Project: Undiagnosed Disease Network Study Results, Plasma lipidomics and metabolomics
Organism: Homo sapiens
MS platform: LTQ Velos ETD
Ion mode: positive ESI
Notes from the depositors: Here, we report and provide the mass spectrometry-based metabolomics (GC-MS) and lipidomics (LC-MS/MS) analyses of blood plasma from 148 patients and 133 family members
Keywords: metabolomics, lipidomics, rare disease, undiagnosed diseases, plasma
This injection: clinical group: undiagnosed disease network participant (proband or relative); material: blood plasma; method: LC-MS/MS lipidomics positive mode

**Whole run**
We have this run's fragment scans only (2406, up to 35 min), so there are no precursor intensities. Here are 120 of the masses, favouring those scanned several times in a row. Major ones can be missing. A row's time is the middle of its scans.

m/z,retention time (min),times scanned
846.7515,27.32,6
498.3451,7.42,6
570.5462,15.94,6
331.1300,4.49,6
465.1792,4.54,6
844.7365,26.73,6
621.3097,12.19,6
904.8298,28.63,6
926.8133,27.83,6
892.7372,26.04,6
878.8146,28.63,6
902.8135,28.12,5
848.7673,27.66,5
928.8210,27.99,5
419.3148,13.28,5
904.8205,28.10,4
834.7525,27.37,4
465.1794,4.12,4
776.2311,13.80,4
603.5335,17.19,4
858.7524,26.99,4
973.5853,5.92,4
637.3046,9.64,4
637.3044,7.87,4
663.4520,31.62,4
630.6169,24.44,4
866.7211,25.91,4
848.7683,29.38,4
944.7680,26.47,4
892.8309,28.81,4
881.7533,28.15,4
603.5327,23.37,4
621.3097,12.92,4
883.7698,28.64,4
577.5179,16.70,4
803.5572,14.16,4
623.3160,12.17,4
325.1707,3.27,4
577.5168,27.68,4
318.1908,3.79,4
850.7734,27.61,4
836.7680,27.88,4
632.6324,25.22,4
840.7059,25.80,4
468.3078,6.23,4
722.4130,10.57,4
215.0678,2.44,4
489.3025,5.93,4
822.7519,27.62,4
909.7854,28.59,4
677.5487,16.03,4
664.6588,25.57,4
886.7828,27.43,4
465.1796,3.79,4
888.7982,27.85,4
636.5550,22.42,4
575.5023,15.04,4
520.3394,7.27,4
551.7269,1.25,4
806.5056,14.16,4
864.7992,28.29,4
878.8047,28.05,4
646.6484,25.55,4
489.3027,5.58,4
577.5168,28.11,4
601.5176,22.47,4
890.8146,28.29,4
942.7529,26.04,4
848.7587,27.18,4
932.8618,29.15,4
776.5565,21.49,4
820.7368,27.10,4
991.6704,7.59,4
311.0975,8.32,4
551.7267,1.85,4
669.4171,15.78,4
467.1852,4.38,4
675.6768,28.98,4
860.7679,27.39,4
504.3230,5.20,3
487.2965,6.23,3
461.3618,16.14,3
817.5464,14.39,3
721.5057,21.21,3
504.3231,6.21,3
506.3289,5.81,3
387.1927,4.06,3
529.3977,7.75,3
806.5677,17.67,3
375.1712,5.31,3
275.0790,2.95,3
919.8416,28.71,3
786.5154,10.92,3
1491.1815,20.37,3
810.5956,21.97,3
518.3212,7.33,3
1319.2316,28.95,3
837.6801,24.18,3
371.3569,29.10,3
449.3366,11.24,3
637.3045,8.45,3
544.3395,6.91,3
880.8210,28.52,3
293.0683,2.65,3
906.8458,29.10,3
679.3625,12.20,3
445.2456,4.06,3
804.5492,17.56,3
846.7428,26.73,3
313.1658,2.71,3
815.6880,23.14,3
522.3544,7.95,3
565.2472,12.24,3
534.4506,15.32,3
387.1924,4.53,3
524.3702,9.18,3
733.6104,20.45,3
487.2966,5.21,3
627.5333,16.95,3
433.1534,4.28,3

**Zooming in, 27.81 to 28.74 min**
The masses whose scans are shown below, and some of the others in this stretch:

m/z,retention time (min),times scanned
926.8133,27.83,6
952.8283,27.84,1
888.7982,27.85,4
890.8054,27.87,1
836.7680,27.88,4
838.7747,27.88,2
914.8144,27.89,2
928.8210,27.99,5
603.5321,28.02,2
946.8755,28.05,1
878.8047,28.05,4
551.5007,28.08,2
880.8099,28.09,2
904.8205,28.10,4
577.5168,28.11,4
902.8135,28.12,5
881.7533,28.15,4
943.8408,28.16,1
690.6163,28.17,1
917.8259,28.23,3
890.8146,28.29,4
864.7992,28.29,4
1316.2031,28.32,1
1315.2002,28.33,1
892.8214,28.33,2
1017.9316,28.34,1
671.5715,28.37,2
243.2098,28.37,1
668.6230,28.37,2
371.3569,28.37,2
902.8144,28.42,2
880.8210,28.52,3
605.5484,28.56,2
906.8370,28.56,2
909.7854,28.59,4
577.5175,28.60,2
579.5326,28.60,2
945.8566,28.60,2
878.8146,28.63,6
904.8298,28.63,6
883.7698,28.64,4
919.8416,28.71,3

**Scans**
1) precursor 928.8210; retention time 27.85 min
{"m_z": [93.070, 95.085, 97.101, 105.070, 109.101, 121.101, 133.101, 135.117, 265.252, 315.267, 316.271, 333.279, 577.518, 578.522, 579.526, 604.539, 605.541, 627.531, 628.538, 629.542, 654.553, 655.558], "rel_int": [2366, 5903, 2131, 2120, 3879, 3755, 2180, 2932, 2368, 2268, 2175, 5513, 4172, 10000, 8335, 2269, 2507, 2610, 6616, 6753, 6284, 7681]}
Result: The ion is C59H108NO6+. The selected precursor is its M+2 isotope peak. Estimated probability 0.98.

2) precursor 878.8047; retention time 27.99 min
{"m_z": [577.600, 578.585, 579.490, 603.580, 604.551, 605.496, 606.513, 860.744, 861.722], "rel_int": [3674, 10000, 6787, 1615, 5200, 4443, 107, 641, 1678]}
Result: Ion formula probably C55H106NO6+. The selected precursor is its M+2 isotope peak.

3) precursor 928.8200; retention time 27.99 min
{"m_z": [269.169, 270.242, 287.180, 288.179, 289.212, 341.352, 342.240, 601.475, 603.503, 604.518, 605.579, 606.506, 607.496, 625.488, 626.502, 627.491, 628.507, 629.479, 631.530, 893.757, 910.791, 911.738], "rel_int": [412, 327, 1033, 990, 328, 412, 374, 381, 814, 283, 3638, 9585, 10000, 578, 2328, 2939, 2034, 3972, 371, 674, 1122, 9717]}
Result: The ion is C59H108NO6+. The selected precursor is its M+2 isotope peak.

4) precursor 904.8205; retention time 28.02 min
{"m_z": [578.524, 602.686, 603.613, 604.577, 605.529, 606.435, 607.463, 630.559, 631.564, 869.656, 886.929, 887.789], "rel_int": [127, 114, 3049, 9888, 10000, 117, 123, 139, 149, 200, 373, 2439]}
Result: Ion formula probably C57H108NO6+. The selected precursor is its M+2 isotope peak.

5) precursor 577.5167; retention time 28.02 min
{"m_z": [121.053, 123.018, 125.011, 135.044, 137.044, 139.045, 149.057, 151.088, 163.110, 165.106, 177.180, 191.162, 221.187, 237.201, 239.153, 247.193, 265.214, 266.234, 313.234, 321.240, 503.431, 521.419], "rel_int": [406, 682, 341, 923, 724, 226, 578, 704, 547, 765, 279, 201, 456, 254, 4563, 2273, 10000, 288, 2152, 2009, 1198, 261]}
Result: Ion formula probably C37H69O4+. This scan alone may not settle the call.

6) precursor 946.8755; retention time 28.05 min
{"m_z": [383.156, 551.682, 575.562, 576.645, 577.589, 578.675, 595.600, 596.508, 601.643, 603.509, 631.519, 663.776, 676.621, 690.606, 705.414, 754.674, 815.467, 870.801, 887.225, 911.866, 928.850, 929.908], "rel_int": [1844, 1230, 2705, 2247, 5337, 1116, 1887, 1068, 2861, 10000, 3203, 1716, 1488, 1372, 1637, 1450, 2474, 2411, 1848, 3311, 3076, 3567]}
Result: Ion formula probably C60H116NO6+.

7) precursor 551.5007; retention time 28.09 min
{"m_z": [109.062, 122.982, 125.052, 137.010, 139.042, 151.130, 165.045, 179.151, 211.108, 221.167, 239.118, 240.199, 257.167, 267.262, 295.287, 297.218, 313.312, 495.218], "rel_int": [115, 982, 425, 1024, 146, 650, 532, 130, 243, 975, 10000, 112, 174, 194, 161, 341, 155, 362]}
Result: The ion is C35H67O4+. This scan alone may not settle the call.

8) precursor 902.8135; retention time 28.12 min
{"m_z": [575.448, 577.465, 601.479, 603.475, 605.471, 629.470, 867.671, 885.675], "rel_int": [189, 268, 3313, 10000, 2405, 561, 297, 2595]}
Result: Ion formula probably C57H108NO6+. Much of the strong signal is not assigned to this ion.

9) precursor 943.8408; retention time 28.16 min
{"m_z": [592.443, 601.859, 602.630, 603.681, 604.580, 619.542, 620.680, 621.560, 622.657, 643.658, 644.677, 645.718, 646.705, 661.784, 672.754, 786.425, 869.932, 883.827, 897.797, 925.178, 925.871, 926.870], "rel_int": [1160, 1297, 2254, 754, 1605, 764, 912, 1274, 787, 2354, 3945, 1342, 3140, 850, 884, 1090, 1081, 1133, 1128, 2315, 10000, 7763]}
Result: Ion formula probably C59H111N2O6+. This ion alone may not settle the call.

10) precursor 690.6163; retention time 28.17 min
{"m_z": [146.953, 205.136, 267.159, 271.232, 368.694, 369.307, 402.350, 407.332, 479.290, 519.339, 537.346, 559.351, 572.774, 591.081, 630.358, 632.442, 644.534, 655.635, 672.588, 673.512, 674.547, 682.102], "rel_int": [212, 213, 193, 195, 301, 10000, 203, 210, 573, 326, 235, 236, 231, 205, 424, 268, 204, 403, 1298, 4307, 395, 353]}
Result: Ion formula probably C47H80NO2+. This scan alone may not settle the call. Much of the strong signal is not assigned to this ion.

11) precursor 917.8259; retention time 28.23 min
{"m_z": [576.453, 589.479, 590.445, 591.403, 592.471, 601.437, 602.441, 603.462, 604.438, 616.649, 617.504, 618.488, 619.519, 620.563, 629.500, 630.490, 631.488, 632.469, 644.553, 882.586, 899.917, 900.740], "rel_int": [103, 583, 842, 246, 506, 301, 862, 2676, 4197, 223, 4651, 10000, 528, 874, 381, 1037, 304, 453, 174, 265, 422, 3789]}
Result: Ion formula probably C57H109N2O6+. This ion alone may not settle the call.

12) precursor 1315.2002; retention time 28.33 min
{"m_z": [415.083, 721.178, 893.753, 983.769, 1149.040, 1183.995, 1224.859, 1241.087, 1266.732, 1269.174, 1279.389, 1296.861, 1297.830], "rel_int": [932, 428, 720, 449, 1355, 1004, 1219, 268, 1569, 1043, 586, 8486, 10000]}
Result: The ion is C90H156NO4+. This ion alone may not settle the call. Much of the strong signal is not assigned to this ion.

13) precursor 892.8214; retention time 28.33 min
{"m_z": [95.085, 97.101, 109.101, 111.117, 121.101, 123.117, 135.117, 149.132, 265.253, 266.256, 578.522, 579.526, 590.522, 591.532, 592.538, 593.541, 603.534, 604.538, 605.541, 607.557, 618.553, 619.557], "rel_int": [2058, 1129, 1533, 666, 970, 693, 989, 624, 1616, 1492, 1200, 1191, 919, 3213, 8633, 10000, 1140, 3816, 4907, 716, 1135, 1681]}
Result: Ion formula probably C56H108NO6+. The selected precursor is its M+2 isotope peak.

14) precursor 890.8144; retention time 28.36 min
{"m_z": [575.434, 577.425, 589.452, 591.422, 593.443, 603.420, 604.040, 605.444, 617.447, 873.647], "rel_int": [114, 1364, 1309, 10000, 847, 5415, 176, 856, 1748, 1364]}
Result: The ion is C56H108NO6+. This scan alone may not settle the call. Much of the strong signal is not assigned to this ion.

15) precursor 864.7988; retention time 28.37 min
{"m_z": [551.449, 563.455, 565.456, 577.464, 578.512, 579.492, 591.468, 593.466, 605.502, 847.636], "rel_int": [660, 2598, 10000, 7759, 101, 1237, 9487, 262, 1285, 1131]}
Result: The ion is C54H106NO6+. This scan alone may not settle the call. Much of the strong signal is not assigned to this ion.

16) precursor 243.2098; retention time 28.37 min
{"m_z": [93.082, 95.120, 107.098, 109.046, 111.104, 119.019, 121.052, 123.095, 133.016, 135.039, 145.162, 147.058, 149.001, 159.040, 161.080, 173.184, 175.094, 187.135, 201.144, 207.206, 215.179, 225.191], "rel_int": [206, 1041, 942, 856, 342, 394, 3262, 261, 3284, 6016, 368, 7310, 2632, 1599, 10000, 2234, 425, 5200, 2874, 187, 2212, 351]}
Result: The ion is C18H27+. This scan alone may not settle the call. Much of the strong signal is not assigned to this ion.

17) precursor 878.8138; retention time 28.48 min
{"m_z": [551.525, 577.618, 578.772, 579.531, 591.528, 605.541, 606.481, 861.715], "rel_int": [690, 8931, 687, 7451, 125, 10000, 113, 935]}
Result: The ion is C55H108NO6+.

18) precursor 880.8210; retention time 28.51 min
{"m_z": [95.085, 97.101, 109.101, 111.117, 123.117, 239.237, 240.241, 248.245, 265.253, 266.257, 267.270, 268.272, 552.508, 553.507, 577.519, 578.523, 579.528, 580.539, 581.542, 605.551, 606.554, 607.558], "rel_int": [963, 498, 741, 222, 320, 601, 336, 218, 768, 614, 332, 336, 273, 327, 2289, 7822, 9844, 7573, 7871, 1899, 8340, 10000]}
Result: The ion is C55H108NO6+. The selected precursor is its M+2 isotope peak.

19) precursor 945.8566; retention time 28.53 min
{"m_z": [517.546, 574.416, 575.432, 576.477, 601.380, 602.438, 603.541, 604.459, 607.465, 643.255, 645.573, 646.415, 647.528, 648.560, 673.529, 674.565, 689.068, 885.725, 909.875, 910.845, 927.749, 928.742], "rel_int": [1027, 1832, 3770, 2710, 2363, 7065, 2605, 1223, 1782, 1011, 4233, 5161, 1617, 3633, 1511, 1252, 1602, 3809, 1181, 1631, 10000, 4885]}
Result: Ion formula probably C59H113N2O6+. This ion alone may not settle the call. Much of the strong signal is not assigned to this ion.

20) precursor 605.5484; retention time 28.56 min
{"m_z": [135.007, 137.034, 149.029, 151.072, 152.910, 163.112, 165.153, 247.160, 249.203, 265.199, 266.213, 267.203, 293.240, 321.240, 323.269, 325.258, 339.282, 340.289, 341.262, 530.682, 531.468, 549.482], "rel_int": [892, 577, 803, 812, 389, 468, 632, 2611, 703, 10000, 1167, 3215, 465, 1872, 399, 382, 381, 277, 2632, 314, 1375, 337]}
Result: The ion is C39H73O4+. This scan alone may not settle the call.

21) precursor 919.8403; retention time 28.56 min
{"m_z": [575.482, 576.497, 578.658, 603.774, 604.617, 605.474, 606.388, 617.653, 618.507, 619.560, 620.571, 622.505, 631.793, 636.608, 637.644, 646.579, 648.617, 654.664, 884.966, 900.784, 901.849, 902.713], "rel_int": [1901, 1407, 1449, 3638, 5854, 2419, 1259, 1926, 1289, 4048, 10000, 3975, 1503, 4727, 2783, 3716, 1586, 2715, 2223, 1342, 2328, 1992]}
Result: Ion formula probably C57H111N2O6+. This ion alone may not settle the call.

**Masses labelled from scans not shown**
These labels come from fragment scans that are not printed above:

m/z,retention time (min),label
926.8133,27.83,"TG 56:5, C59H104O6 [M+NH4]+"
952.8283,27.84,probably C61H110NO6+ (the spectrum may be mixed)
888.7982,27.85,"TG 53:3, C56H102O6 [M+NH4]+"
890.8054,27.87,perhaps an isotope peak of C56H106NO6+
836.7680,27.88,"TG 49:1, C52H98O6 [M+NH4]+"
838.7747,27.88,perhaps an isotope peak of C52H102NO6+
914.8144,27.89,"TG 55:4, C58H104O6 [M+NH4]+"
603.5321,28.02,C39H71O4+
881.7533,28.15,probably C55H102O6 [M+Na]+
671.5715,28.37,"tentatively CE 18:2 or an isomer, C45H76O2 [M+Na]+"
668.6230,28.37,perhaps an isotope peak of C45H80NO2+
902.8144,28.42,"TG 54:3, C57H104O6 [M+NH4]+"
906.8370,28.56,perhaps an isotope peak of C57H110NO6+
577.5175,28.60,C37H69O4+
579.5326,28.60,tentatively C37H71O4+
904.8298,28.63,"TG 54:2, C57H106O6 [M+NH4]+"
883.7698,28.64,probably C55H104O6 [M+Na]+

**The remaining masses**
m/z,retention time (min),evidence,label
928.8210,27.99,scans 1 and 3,perhaps an isotope peak of C59H108NO6+
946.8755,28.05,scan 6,tentatively C60H116NO6+
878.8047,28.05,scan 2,perhaps an isotope peak of C55H106NO6+
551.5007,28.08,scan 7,probably C35H67O4+
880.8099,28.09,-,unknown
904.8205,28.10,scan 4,perhaps an isotope peak of C57H108NO6+
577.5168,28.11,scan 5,tentatively C37H69O4+
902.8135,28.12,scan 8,tentatively C57H108NO6+ (the spectrum may be mixed)
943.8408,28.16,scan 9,tentatively C59H111N2O6+
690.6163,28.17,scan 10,tentatively C47H80NO2+ (the spectrum may be mixed)
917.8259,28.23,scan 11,tentatively C57H109N2O6+
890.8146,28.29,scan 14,probably C56H108NO6+ (the spectrum may be mixed)
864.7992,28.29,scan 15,probably C54H106NO6+ (the spectrum may be mixed)
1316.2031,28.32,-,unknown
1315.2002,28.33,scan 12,probably C90H156NO4+ (the spectrum may be mixed)
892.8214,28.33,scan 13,perhaps an isotope peak of C56H108NO6+
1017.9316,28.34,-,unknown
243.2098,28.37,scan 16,probably C18H27+ (the spectrum may be mixed)
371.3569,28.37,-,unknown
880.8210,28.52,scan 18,perhaps an isotope peak of C55H108NO6+
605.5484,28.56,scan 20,probably C39H73O4+
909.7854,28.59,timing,probably [M+Na]+ of the molecule that gives 904.8298 (TG 54:2)
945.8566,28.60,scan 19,tentatively C59H113N2O6+ (the spectrum may be mixed)
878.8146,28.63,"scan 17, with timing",probably [M+NH4]+ of the molecule that gives 883.7698 (C55H104O6)
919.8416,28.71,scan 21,tentatively C57H111N2O6+

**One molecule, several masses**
- At 28.63 min, 2 masses probably come from one molecule, TG 54:2 (C57H106O6): 904.8298 [M+NH4]+ and 909.7854 [M+Na]+.
- At 28.64 min, 2 masses probably come from one molecule, C55H104O6: 883.7698 [M+Na]+ and 878.8146 [M+NH4]+.